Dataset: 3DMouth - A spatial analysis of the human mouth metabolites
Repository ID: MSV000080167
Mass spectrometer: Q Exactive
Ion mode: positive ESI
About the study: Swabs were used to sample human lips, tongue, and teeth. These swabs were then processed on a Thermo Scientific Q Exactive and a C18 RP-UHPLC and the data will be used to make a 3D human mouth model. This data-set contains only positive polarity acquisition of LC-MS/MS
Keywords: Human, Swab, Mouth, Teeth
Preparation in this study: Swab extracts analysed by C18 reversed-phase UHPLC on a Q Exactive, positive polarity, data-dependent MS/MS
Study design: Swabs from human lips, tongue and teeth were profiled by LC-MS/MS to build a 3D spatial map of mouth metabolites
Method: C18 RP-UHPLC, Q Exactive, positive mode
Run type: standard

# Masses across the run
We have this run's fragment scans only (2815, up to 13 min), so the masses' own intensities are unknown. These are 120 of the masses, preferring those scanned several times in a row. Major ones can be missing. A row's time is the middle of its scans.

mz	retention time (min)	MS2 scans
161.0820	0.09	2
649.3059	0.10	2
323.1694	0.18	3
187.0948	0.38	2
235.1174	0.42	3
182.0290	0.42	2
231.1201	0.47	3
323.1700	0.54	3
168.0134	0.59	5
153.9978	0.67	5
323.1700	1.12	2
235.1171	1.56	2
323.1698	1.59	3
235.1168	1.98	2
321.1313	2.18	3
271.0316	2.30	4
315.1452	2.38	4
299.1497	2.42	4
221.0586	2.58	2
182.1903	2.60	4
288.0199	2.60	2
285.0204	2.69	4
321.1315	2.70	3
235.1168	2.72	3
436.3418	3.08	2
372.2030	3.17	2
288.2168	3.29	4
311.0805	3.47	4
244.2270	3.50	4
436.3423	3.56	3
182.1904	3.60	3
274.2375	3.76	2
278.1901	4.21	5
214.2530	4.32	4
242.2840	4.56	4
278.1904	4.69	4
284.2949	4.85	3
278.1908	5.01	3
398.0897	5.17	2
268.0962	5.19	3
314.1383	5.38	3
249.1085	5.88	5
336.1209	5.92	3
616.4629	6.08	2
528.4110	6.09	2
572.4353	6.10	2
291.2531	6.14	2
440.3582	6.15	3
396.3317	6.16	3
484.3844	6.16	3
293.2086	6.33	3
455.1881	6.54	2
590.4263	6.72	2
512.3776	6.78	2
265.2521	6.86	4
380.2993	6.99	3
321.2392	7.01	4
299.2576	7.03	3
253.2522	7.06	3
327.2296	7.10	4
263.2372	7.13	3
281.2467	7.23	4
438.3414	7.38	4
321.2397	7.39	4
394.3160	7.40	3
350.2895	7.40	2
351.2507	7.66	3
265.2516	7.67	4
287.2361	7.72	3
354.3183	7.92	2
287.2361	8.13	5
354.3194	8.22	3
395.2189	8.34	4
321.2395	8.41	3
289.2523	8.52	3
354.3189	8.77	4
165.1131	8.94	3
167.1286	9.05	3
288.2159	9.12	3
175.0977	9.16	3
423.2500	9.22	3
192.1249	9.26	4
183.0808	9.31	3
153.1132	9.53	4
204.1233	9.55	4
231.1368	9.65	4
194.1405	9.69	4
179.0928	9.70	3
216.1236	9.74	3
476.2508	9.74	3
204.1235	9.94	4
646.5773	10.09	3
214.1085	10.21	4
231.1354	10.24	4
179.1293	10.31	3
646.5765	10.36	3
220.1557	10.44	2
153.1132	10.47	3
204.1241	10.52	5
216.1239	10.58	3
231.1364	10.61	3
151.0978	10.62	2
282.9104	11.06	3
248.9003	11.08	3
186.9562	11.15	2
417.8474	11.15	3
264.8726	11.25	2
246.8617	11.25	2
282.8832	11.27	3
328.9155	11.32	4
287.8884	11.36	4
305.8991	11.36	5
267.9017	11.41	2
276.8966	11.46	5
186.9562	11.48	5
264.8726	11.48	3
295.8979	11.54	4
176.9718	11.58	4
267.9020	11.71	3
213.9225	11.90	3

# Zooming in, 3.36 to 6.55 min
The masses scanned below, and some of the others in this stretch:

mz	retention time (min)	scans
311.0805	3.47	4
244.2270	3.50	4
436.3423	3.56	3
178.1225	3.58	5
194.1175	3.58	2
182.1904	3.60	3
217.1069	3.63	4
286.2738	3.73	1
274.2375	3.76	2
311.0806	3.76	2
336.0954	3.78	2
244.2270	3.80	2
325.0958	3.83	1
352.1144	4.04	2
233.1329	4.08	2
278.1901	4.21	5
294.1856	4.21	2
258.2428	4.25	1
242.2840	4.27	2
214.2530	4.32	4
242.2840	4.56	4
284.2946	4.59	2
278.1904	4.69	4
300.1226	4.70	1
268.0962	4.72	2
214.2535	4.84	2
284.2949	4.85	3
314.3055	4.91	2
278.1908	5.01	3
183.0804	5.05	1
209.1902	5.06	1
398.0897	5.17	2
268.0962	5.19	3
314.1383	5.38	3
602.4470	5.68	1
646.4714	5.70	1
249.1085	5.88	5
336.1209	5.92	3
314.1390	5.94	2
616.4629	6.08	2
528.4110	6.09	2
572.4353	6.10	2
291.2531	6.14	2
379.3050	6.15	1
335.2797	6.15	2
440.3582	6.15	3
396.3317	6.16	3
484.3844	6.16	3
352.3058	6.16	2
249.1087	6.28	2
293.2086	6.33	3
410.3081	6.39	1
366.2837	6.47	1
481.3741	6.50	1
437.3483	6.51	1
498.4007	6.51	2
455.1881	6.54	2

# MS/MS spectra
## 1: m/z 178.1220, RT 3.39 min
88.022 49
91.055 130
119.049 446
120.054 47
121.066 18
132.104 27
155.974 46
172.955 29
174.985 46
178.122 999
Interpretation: The ion is C11H16NO+.

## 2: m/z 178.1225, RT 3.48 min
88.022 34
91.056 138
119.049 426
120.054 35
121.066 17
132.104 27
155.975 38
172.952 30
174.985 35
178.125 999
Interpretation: The ion is C11H16NO+.

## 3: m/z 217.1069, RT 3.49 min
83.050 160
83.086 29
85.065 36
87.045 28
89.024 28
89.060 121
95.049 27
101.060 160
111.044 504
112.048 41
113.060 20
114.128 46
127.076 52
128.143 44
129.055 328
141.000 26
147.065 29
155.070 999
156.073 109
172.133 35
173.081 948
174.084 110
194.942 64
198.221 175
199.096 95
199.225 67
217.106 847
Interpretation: The ion is C10H17O5+.

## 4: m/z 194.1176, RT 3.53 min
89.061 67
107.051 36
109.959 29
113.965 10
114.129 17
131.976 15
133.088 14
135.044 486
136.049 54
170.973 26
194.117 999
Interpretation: The ion is C11H16NO2+.

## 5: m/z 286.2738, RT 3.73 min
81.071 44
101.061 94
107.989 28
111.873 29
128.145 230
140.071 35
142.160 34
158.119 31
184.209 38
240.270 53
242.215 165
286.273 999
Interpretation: Fragments: 240.270 C16H34N+, 128.145 C8H18N+, 101.061 C5H9O2+. The ion is C17H36NO2+.

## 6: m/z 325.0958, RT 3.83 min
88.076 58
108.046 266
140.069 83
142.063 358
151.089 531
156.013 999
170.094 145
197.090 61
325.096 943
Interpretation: C13H17N4O4S+; most likely C13H16N4O4S as [M+H]+. No structure assigned. Likely class: Benzene and substituted derivatives.
Chance of each structure for C13H16N4O4S [M+H]+: CCOc1nc(NS(=O)(=O)c2ccc(N)cc2)cc(OC)n1 (in silico), p=9% | CCOc1cc(NS(=O)(=O)c2ccc(N)cc2)nc(OC)n1 (in silico), p=5% | CCOc1cc(OC)nc(NS(=O)(=O)c2ccc(N)cc2)n1 (in silico), p=3% | something else, p=83%

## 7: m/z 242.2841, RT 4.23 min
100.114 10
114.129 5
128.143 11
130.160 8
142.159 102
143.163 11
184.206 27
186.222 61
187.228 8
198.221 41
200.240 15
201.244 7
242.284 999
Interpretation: Formula C16H36N, ion [M]+. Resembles Tetrabutylammonium (C(C)CC[N+](CCCC)(CCCC)CCCC) but not peak for peak; possibly an isomer. (Organonitrogen compounds)

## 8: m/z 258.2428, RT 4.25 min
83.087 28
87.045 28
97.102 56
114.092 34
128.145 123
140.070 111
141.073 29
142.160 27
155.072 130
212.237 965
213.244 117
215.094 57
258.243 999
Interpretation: Fragments: 212.237 C14H30N+, 128.145 C8H18N+. C15H32NO2+; most likely C15H31NO2 as [M+H]+. No structure assigned. Likely class: Carboxylic acids and derivatives.
Chance of each structure for C15H31NO2 [M+H]+: CCCCCCCC(NCCCCCC)C(=O)O (in silico), p=11% | 2-aminopentadecanoic acid, CCCCCCCCCCCCCC(N)C(=O)O, p=8% | CCCCCCCNC(CCCCCC)C(=O)O (in silico), p=3% | something else, p=78%

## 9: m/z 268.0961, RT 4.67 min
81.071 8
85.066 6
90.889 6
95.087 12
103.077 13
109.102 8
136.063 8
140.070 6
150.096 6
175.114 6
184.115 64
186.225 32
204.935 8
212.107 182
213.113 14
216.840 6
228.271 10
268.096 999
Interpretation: Peaks explained: 212.107 C14H14NO+, 184.115 C13H14N+, 81.071 C6H9+. The ion is C16H14NO3+. Likely class: Coumarins and derivatives.

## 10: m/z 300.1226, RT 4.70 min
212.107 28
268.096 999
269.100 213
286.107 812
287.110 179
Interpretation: C17H18NO4+; most likely C17H17NO4 as [M+H]+. No structure assigned. Likely class: Coumarins and derivatives.
Chance of each structure for C17H17NO4 [M+H]+: COC(=O)c1cc2cc3c4c(c2oc1=O)CCCN4CCC3 (in silico), p=20% | something else, p=80%

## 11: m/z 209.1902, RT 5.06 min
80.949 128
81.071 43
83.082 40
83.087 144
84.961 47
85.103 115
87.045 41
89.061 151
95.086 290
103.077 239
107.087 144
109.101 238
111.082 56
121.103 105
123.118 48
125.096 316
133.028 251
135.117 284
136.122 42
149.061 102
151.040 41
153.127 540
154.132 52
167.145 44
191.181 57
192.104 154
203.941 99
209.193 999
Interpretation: The ion is C14H25O+.

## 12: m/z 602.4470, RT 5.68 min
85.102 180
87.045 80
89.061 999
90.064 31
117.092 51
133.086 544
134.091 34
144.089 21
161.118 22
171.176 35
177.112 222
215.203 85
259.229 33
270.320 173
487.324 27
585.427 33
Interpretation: Fragment formulas: 177.112 C8H17O4+, 133.086 C6H13O3+, 89.061 C4H9O2+. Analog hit: Polidocanol | CCCCCCCCCCCCOCCOCCOCCOCCOCCOCCOCCOCCOCCO | [M+NH4]+ | delta +1.9793 | +O -CH2. That gives C29H60O11 ([M+NH4]+). The link is tentative.

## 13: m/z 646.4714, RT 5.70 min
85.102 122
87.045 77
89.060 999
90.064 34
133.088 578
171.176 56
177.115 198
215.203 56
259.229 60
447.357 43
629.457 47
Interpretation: Assigned ions: 133.088 C6H13O3+, 89.060 C4H9O2+, 85.102 C6H13+. C31H68NO12+; most likely C31H64O12 as [M+NH4]+. No structure assigned. Likely class: Organooxygen compounds.
Chance of each structure for C31H64O12 [M+NH4]+: CCCCCCCCCOCCOCCOCCOCCOCCOCCOCCOCCOCCOCCOCCO, p=45% | something else, p=55%

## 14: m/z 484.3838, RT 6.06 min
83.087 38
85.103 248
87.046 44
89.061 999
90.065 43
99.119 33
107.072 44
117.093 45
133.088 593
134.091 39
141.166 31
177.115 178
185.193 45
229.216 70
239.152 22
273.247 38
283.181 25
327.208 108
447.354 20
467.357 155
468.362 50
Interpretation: Assigned product ions: 467.357 C24H51O8+, 133.088 C6H13O3+, 89.061 C4H9O2+, 85.103 C6H13+. C24H54NO8+; most likely C24H50O8 as [M+NH4]+. No structure assigned. Likely class: Organooxygen compounds.
Chance of each structure for C24H50O8 [M+NH4]+: CCCCCCCCCCOCCOCCOCCOCCOCCOCCOCCO, p=50% | something else, p=50%

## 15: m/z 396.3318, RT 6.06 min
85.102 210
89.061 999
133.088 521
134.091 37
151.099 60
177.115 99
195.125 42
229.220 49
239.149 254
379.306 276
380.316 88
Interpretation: Fragment formulas: 133.088 C6H13O3+, 89.061 C4H9O2+. [M+NH4]+ of C20H42O6; a weak lead is 2-[2-[2-[2-(2-decoxyethoxy)ethoxy]ethoxy]ethoxy]ethanol, CCCCCCCCCCOCCOCCOCCOCCOCCO or something close to it. Likely class: Organooxygen compounds.

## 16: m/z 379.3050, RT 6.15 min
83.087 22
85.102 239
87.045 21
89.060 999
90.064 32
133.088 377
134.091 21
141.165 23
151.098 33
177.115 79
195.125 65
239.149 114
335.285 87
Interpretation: Elutes with scan 15, and the two masses fit one molecule, C20H42O6, as [M+NH4]+ there and [M+H]+ here. That would make the ion C20H43O6+.

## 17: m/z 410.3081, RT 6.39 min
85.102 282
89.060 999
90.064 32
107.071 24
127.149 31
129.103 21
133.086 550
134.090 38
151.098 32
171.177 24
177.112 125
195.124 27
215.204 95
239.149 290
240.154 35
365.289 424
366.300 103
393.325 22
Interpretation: C20H44NO7+; most likely C20H40O7 as [M+NH4]+. No structure assigned. Likely class: Carboxylic acids and derivatives.
Chance of each structure for C20H40O7 [M+NH4]+: CCCCCCCCCOCCOCCOCCOCCOCCOC=O (in silico), p=14% | something else, p=86%

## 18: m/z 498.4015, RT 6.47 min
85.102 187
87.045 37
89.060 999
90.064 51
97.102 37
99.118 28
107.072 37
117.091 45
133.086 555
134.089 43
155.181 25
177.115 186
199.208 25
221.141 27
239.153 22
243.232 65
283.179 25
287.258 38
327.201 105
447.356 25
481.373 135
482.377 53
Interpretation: Fragments: 481.373 C25H53O8+, 327.201 C14H31O8+, 177.115 C8H17O4+, 133.086 C6H13O3+, 89.060 C4H9O2+, 85.102 C6H13+. [M+NH4]+ of C25H52O8; a weak lead is CCCCCCCCCCCOCCOCCOCCOCCOCCOCCOCCO or something close to it. Likely class: Organooxygen compounds.

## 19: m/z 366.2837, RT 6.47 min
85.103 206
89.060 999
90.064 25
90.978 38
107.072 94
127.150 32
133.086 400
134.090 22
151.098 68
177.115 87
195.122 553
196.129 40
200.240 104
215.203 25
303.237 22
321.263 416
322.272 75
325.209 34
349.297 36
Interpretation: C18H40NO6+; most likely C18H36O6 as [M+NH4]+. No structure assigned. Likely class: Carboxylic acids and derivatives.

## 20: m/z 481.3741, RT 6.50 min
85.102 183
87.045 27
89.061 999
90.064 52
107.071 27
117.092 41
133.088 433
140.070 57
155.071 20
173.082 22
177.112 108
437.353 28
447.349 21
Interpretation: Appears at about the same time as scan 18, and the two masses fit one molecule, C25H52O8, as [M+NH4]+ there and [M+H]+ here. The ion is then C25H53O8+.

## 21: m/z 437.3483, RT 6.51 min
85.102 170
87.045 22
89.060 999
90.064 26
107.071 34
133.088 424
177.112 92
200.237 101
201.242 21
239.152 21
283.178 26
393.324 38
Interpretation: [M+H]+ of C23H48O7; a weak lead is CCCCCCCCCCCOCCOCCOCCOCCOCCOCCO or something close to it. Likely class: Organooxygen compounds.

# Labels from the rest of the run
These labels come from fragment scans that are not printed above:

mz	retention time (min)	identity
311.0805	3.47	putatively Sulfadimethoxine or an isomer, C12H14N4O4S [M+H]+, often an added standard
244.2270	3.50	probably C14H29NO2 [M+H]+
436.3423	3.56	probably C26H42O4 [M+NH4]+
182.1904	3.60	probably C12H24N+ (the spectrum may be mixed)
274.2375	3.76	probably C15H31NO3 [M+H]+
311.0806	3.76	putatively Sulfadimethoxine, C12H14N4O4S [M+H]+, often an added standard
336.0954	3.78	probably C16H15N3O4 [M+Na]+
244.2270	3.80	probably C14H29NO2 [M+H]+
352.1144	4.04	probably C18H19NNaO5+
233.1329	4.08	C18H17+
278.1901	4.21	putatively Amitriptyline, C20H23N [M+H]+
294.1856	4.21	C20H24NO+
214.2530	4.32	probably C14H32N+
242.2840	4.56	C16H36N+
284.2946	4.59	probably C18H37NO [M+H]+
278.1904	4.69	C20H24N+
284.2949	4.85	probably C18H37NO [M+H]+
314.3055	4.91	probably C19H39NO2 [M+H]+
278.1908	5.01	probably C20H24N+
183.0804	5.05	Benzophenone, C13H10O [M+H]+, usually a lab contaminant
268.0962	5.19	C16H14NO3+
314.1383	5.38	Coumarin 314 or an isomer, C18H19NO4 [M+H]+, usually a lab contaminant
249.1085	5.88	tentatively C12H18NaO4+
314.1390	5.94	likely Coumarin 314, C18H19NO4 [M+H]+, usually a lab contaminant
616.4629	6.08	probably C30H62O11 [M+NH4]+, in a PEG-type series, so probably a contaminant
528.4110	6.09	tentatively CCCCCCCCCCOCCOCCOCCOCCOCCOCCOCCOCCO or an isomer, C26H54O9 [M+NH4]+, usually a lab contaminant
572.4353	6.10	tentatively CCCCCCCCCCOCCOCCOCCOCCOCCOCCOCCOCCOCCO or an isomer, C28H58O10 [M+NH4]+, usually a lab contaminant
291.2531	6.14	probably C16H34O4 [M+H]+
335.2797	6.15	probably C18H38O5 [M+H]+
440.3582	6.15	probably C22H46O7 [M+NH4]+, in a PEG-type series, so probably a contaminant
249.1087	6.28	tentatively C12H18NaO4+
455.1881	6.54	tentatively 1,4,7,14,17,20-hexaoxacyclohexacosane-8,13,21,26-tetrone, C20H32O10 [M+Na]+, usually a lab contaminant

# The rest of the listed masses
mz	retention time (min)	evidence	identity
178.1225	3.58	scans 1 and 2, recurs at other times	C11H16NO+ (perhaps background, or a peak's tail)
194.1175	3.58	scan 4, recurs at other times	C11H16NO2+ (perhaps background, or a peak's tail)
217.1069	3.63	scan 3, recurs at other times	C10H17O5+ (perhaps background, or a peak's tail)
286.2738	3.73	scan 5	C17H36NO2+
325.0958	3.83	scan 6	probably C13H16N4O4S [M+H]+
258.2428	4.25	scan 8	probably C15H31NO2 [M+H]+
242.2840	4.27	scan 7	tentatively Tetrabutylammonium or an isomer, C16H36N [M]+, usually a lab contaminant
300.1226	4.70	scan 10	probably C17H17NO4 [M+H]+
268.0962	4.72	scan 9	C16H14NO3+
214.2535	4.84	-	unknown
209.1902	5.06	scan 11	C14H25O+
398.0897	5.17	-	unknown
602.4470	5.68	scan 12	probably C29H60O11 [M+NH4]+, in a PEG-type series, so probably a contaminant
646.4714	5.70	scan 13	probably C31H64O12 [M+NH4]+, in a PEG-type series, so probably a contaminant
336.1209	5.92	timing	probably [M+Na]+ of the molecule that gives 314.1390 (likely Coumarin 314), usually a lab contaminant
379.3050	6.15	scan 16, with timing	probably [M+H]+ of the molecule that gives 396.3317 (C20H42O6), usually a lab contaminant
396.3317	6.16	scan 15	tentatively 2-[2-[2-[2-(2-decoxyethoxy)ethoxy]ethoxy]ethoxy]ethanol or an isomer, C20H42O6 [M+NH4]+, usually a lab contaminant
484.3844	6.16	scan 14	probably C24H50O8 [M+NH4]+, in a PEG-type series, so probably a contaminant
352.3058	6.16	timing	probably [M+NH4]+ of the molecule that gives 335.2797 (C18H38O5)
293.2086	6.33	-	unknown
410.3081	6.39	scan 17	probably C20H40O7 [M+NH4]+
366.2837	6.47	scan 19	probably C18H36O6 [M+NH4]+
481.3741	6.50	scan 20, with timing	probably [M+H]+ of the molecule that gives 498.4007 (tentatively CCCCCCCCCCCOCCOCCOCCOCCOCCOCCOCCO or an isomer), usually a lab contaminant
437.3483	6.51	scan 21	tentatively CCCCCCCCCCCOCCOCCOCCOCCOCCOCCO or an isomer, C23H48O7 [M+H]+, usually a lab contaminant
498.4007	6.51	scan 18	tentatively CCCCCCCCCCCOCCOCCOCCOCCOCCOCCOCCO or an isomer, C25H52O8 [M+NH4]+, usually a lab contaminant

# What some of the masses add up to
- At 5.94 min, 2 masses probably come from one molecule, likely Coumarin 314 (C18H19NO4), usually a lab contaminant: 314.1390 [M+H]+ and 336.1209 [M+Na]+.
- At 6.15 min, 2 masses probably come from one molecule, C18H38O5: 335.2797 [M+H]+ and 352.3058 [M+NH4]+.
- At 6.16 min, 2 masses probably come from one molecule, tentatively 2-[2-[2-[2-(2-decoxyethoxy)ethoxy]ethoxy]ethoxy]ethanol or an isomer (C20H42O6), usually a lab contaminant: 396.3317 [M+NH4]+ and 379.3050 [M+H]+.
- At 6.51 min, 2 masses probably come from one molecule, tentatively CCCCCCCCCCCOCCOCCOCCOCCOCCOCCOCCO or an isomer (C25H52O8), usually a lab contaminant: 498.4007 [M+NH4]+ and 481.3741 [M+H]+.